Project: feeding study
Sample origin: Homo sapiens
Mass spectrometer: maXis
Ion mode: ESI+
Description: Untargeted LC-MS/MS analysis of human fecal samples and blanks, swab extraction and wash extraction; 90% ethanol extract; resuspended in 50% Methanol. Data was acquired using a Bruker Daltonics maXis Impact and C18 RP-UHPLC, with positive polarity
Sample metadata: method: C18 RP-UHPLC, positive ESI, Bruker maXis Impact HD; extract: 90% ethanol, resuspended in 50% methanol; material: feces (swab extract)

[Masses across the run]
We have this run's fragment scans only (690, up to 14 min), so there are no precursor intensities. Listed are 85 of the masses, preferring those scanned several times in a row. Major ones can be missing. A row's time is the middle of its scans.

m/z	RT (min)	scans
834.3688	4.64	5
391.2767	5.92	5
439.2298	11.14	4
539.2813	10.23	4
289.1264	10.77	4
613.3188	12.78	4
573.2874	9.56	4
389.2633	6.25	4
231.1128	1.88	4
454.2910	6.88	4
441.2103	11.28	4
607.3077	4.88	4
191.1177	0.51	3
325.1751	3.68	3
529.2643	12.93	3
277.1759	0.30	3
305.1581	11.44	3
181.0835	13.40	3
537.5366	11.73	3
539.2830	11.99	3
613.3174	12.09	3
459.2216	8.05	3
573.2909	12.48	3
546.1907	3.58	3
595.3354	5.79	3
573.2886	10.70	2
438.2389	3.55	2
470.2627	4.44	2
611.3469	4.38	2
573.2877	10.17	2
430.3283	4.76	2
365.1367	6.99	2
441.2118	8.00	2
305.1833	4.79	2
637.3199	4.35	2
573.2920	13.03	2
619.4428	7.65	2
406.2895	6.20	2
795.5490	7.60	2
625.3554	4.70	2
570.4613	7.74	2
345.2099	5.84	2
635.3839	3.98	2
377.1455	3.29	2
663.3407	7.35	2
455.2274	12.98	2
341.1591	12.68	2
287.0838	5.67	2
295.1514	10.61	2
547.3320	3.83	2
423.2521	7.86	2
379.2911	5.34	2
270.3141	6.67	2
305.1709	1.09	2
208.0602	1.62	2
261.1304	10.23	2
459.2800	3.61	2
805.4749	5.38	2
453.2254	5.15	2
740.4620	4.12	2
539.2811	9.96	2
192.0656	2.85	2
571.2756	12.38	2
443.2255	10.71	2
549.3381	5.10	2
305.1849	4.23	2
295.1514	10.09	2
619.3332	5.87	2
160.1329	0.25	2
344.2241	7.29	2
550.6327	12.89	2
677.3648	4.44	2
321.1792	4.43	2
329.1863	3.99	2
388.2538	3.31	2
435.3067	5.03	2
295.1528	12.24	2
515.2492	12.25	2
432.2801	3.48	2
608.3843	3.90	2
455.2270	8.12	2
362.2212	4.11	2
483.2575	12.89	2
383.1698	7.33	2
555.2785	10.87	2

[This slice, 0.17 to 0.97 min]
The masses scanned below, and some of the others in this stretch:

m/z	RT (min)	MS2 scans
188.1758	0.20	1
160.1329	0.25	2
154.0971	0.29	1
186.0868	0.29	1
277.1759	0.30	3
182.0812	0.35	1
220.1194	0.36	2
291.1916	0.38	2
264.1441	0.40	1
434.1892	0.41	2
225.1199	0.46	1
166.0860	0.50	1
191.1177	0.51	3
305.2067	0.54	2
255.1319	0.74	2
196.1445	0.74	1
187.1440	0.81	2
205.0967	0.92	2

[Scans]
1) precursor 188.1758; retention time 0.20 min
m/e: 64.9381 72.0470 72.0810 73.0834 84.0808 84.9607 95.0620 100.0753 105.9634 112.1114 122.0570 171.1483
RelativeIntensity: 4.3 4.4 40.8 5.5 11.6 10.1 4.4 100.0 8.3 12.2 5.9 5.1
Tentative: N1-Acetylspermidine (C9H21N3O, [M+H]+), C(CNCCCCN)CNC(C)=O, or a close isomer. Class: Carboximidic acids and derivatives.
Peak assignments: 171.1483 C9H19N2O+ (loss of NH3) | 112.1114 C7H14N+ (loss of C2H8N2O) | 100.0753 C5H10NO+ (loss of C4H12N2) | 84.0808 C5H10N+ | 72.0810 C4H10N+

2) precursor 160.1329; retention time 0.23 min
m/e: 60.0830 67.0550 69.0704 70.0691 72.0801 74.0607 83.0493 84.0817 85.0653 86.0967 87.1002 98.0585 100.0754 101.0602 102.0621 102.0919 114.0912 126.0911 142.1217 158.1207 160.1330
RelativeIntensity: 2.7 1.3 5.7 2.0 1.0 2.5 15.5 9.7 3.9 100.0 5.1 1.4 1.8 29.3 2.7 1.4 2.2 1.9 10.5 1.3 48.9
The ion is C8H18NO2+. (p = 1.00).
Peak assignments: 160.1330 precursor | 142.1217 C8H16NO+ (loss of H2O) | 101.0602 C5H9O2+ (loss of C3H9N) | 86.0967 C5H12N+ (loss of C3H6O2) | 83.0493 C5H7O+ | 69.0704 C5H9+ (loss of C3H9NO2)

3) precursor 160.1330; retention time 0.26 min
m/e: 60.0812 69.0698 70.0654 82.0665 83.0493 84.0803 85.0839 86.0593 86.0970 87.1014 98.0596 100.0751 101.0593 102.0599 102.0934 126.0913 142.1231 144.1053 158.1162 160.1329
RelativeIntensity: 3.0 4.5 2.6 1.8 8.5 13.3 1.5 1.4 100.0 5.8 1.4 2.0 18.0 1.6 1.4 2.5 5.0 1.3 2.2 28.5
The ion is C8H18NO2+. (p = 1.00).
Peak assignments: 160.1329 precursor | 142.1231 C8H16NO+ (loss of H2O) | 101.0593 C5H9O2+ (loss of C3H9N) | 86.0970 C5H12N+ (loss of C3H6O2) | 84.0803 C5H10N+ (loss of C3H8O2) | 83.0493 C5H7O+ | 69.0698 C5H9+ (loss of C3H9NO2)

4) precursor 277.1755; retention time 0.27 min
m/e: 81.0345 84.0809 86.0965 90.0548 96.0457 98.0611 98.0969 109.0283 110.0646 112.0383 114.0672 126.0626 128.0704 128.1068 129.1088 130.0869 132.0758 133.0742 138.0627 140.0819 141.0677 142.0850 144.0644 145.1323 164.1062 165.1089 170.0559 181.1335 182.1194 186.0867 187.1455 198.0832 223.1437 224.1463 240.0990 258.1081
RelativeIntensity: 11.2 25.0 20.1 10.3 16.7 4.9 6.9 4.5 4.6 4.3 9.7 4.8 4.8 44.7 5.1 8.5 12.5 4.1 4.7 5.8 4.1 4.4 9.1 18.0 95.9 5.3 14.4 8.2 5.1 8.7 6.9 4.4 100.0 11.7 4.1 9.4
Ion C12H25N2O5+, likely [M+H]+ of C12H24N2O5; structure open. (p = 0.87).
Peak assignments: 223.1437 C12H19N2O2+ (loss of 3 H2O) | 181.1335 C10H17N2O+ | 164.1062 C10H14NO+ | 144.0644 C6H10NO3+ | 130.0869 C6H12NO2+ | 128.1068 C7H14NO+ | 128.0704 C6H10NO2+ | 112.0383 C5H6NO2+ | 109.0283 C6H5O2+ | 98.0969 C6H12N+ | 90.0548 C3H8NO2+ | 86.0965 C5H12N+ | 84.0809 C5H10N+
Candidates for C12H24N2O5 [M+H]+, with the chance of each: 0.14 CC(=O)NCCCCCNCC(=O)C(O)C(O)CO (in silico) | 0.04 CC(=O)NCCCCCNCC1(O)OCC(O)C1O (in silico) | 0.03 CC(=O)NCCCCCNCC1OC(O)C(O)C1O (in silico) | 0.79 something else

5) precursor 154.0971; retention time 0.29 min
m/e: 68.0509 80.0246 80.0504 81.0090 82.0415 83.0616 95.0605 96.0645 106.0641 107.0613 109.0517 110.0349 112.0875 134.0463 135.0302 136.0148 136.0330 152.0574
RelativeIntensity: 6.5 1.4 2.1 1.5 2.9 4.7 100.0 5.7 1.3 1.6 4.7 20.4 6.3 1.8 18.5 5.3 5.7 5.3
[M+H]+ of C7H11N3O; a weak lead is N-Acetylhistamine, CC(=O)NCCc1c[nH]cn1 or something close to it. (p = 0.56).
Peak assignments: 112.0875 C5H10N3+ (loss of C2H2O) | 110.0349 C4H4N3O+ (loss of C3H8) | 95.0605 C5H7N2+ (loss of C2H5NO)
Candidates for C7H11N3O [M+H]+, with the chance of each: 0.47 N-Acetylhistamine, CC(=O)NCCc1c[nH]cn1 | 0.53 something else

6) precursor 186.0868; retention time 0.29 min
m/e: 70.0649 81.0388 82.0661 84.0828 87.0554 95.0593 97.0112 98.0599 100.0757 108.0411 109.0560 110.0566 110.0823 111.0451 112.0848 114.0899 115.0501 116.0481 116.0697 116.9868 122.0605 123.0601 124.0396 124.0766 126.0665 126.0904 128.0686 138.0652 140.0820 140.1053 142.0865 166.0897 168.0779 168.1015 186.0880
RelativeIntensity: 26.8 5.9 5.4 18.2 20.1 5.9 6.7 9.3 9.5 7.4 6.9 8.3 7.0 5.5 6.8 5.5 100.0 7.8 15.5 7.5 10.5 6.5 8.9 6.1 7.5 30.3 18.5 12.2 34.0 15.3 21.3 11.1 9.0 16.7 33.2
Ion C7H12N3O3+, likely [M+H]+ of C7H11N3O3; structure open. (p = 0.77).
Peak assignments: 186.0880 precursor | 140.0820 C6H10N3O+ (loss of CH2O2) | 138.0652 C6H8N3O+ (loss of CH4O2) | 126.0665 C5H8N3O+ (loss of C2H4O2) | 124.0396 C6H6NO2+ (loss of CH6N2O) | 116.0697 C5H10NO2+ (loss of C2H2N2O) | 115.0501 C4H7N2O2+ (loss of C3H5NO) | 100.0757 C5H10NO+ (loss of C2H2N2O2) | 98.0599 C5H8NO+ (loss of C2H4N2O2) | 87.0554 C3H7N2O+ (loss of C4H5NO2) | 70.0649 C4H8N+

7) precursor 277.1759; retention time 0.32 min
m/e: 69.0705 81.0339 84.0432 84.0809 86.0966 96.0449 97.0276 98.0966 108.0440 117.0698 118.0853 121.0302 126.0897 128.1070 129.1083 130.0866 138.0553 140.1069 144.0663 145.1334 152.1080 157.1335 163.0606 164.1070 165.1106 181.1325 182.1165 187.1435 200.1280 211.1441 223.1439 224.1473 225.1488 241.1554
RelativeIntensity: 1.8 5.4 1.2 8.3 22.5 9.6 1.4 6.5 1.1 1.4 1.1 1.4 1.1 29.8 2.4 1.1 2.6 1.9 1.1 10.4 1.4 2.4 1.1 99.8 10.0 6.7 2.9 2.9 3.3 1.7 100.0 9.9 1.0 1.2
Ion C12H25N2O5+, likely [M+H]+ of C12H24N2O5; structure open. (p = 0.97).
Peak assignments: 223.1439 C12H19N2O2+ (loss of 3 H2O) | 181.1325 C10H17N2O+ | 164.1070 C10H14NO+ | 145.1334 C7H17N2O+ | 128.1070 C7H14NO+ | 98.0966 C6H12N+ | 96.0449 C5H6NO+ | 86.0966 C5H12N+ | 84.0809 C5H10N+ | 81.0339 C5H5O+
Candidates for C12H24N2O5 [M+H]+, with the chance of each: 0.15 CC(=O)NCCCCCNCC(=O)C(O)C(O)CO (in silico) | 0.05 CC(=O)NCCCCCNCC1(O)OCC(O)C1O (in silico) | 0.80 something else

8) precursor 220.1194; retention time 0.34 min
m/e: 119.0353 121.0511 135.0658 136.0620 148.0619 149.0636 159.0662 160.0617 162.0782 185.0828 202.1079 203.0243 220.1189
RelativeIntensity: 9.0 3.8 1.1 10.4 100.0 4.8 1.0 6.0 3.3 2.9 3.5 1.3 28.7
The ion is C10H14N5O+. (p = 1.00). Class: Imidazopyrimidines.
Peak assignments: 220.1189 precursor | 160.0617 C7H6N5+ (loss of C3H8O) | 148.0619 C6H6N5+ (loss of C4H8O) | 136.0620 C5H6N5+ (loss of C5H8O) | 119.0353 C5H3N4+

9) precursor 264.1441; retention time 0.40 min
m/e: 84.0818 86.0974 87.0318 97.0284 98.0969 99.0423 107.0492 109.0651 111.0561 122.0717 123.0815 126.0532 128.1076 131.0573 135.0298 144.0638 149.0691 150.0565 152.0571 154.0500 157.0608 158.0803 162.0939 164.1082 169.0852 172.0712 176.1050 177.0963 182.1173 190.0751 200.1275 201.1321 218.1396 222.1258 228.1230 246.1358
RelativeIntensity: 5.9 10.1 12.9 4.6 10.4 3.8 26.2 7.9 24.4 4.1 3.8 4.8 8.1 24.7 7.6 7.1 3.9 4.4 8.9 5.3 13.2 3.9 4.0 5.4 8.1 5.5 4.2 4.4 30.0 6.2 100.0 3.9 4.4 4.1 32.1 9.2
Ion C11H22NO6+, likely [M+H]+ of C11H21NO6; structure open. (p = 0.93). Class: Carboxylic acids and derivatives.
Peak assignments: 228.1230 C11H18NO4+ (loss of 2 H2O) | 200.1275 C10H18NO3+ (loss of CH2O2 + H2O) | 182.1173 C10H16NO2+ | 169.0852 C9H13O3+ | 128.1076 C7H14NO+ | 109.0651 C7H9O+ | 107.0492 C7H7O+ | 98.0969 C6H12N+ | 97.0284 C5H5O2+
Candidates for C11H21NO6 [M+H]+, with the chance of each: 0.19 CC(C)CC(NCC(=O)C(O)C(O)CO)C(=O)O | 0.16 CC(C)CC(NCC1(O)OCC(O)C1O)C(=O)O (in silico) | 0.65 something else

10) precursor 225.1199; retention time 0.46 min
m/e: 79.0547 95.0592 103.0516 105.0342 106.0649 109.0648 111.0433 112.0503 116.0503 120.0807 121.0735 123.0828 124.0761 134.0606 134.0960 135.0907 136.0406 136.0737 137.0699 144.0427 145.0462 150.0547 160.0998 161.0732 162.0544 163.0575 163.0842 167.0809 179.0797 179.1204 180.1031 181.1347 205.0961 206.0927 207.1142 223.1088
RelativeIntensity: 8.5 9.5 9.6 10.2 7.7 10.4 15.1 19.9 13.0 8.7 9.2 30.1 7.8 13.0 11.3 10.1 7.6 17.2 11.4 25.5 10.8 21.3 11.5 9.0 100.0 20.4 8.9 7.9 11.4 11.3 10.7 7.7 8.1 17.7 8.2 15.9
Not annotated.

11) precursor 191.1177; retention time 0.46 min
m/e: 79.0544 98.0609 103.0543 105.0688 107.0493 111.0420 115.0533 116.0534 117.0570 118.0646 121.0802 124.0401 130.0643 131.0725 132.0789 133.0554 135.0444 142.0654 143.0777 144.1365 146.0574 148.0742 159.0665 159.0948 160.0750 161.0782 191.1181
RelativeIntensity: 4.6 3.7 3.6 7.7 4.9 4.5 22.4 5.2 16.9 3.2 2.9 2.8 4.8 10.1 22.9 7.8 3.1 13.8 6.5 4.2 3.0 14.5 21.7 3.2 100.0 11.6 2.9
Ion C11H15N2O+, likely [M+H]+ of C11H14N2O; structure open. (p = 0.98). Class: Indoles and derivatives.
Peak assignments: 191.1181 precursor | 160.0750 C10H10NO+ (loss of CH5N) | 142.0654 C10H8N+ | 131.0725 C9H9N+• | 130.0643 C9H8N+ (loss of C2H7NO) | 117.0570 C8H7N+• | 115.0533 C9H7+ (loss of C2H8N2O) | 107.0493 C7H7O+ (loss of C4H8N2) | 105.0688 C8H9+ (loss of C3H6N2O) | 79.0544 C6H7+
Candidates for C11H14N2O [M+H]+, with the chance of each: 0.41 N-Methylserotonin, CNCCc1c[nH]c2ccc(O)cc12 | 0.08 Norpsilocin, CNCCc1c[nH]c2cccc(O)c12 | 0.51 something else

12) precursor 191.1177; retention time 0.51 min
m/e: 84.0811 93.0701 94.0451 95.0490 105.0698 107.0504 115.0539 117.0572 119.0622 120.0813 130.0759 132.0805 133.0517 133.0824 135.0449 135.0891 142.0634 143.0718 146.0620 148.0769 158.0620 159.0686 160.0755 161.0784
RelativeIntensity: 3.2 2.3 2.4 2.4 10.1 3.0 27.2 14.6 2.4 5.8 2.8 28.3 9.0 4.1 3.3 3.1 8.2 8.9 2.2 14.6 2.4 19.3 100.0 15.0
Ion C11H15N2O+, likely [M+H]+ of C11H14N2O; structure open. (p = 0.99). Class: Indoles and derivatives.
Peak assignments: 160.0755 C10H10NO+ (loss of CH5N) | 159.0686 C10H9NO+• | 132.0805 C9H10N+ (loss of C2H5NO) | 120.0813 C8H10N+ (loss of C3H5NO) | 117.0572 C8H7N+• | 115.0539 C9H7+ (loss of C2H8N2O) | 105.0698 C8H9+ (loss of C3H6N2O)
Candidates for C11H14N2O [M+H]+, with the chance of each: 0.41 N-Methylserotonin, CNCCc1c[nH]c2ccc(O)cc12 | 0.08 Norpsilocin, CNCCc1c[nH]c2cccc(O)c12 | 0.51 something else

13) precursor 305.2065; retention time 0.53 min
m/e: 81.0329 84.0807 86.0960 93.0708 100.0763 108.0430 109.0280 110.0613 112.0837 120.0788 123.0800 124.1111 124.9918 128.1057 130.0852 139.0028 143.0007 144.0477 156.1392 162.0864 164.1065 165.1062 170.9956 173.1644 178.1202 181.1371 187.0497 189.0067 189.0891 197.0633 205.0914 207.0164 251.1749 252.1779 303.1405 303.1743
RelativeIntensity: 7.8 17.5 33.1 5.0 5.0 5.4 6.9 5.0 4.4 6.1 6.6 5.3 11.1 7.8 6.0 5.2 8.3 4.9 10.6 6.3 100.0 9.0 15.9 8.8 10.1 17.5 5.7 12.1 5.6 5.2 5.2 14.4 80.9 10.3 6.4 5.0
Neutral losses: 3 H2O to 251.1749. Low-mass fragments fit 86.0960 C5H12N+, 84.0807 C5H10N+. Often a marker: 86.0960 (leucine or isoleucine immonium), 84.0807 (lysine or pipecolate immonium); isomers are possible. Tentative formulas, best first: C14H29N2O5+ 0.36.

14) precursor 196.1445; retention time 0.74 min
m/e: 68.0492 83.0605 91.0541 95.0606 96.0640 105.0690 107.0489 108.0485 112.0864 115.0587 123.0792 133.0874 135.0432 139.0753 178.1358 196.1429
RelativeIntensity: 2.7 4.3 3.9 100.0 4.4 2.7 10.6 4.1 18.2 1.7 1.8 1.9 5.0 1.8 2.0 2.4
Ion C10H18N3O+, likely [M+H]+ of C10H17N3O; structure open. (p = 0.97).
Peak assignments: 196.1429 precursor | 112.0864 C5H10N3+ (loss of C5H8O) | 107.0489 C7H7O+ (loss of C3H11N3) | 95.0606 C5H7N2+ | 83.0605 C4H7N2+

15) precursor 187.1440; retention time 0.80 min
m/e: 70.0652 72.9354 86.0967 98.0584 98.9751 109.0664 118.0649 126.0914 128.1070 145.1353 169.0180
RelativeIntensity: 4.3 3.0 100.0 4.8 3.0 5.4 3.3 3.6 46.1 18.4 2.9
Best structure, with high confidence: N-(5-acetamidopentyl)acetamide, CC(=O)NCCCCCNC(C)=O (C9H18N2O2, [M+H]+). (p = 0.96).
Peak assignments: 128.1070 C7H14NO+ (loss of C2H5NO) | 86.0967 C5H12N+ | 70.0652 C4H8N+
Candidates for C9H18N2O2 [M+H]+, with the chance of each: 0.96 N-(5-acetamidopentyl)acetamide, CC(=O)NCCCCCNC(C)=O | 0.04 something else

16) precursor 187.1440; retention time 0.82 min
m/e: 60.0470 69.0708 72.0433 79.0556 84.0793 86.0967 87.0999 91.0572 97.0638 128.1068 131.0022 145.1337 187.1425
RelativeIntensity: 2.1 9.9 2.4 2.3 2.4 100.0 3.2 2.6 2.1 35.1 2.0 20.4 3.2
Level 2: N-(5-acetamidopentyl)acetamide | C9H18N2O2 | [M+H]+ | CC(=O)NCCCCCNC(C)=O.
Peak assignments: 187.1425 precursor | 145.1337 C7H17N2O+ (loss of C2H2O) | 128.1068 C7H14NO+ (loss of C2H5NO) | 86.0967 C5H12N+ | 72.0433 C3H6NO+

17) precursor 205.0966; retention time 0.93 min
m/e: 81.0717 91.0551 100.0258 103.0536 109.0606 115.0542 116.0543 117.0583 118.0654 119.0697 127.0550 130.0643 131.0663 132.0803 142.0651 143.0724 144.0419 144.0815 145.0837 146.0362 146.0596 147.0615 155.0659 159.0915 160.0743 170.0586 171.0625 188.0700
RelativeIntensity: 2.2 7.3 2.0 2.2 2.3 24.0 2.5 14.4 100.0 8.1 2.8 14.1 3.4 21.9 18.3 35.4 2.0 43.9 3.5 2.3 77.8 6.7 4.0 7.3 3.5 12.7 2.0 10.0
[M+H]+ of Tryptophan (C11H12N2O2); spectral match. NC(Cc1c[nH]c2ccccc12)C(=O)O.
Peak assignments: 188.0700 C11H10NO2+ (loss of NH3) | 159.0915 C10H11N2+ tryptophan immonium | 146.0596 C9H8NO+ (loss of C2H5NO) | 144.0815 C10H10N+ (loss of CH3NO2) | 143.0724 C10H9N+• | 142.0651 C10H8N+ (loss of CH5NO2) | 132.0803 C9H10N+ (loss of C2H3NO2) | 130.0643 C9H8N+ indolylmethyl (quinolinium) | 127.0550 C10H7+ (loss of CH6N2O2) | 118.0654 C8H8N+ (loss of C3H5NO2) | 115.0542 C9H7+ (loss of C2H6N2O2) | 91.0551 C7H7+

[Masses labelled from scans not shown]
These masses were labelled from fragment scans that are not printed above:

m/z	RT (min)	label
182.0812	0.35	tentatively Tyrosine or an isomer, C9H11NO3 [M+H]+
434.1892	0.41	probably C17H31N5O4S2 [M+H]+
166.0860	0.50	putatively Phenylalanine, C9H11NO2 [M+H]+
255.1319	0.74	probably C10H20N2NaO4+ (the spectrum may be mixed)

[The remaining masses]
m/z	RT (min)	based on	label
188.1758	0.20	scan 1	tentatively N1-Acetylspermidine or an isomer, C9H21N3O [M+H]+
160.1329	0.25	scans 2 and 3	C8H18NO2+
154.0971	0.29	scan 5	tentatively N-Acetylhistamine or an isomer, C7H11N3O [M+H]+
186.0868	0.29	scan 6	probably C7H11N3O3 [M+H]+
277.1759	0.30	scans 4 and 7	probably C12H24N2O5 [M+H]+
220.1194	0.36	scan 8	C10H14N5O+
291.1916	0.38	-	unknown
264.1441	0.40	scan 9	probably C11H21NO6 [M+H]+
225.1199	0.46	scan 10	unknown
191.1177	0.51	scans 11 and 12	probably C11H14N2O [M+H]+
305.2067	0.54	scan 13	unknown
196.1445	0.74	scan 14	probably C10H17N3O [M+H]+
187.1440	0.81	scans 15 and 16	N-(5-acetamidopentyl)acetamide, C9H18N2O2 [M+H]+
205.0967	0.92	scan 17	putatively Tryptophan, C11H12N2O2 [M+H]+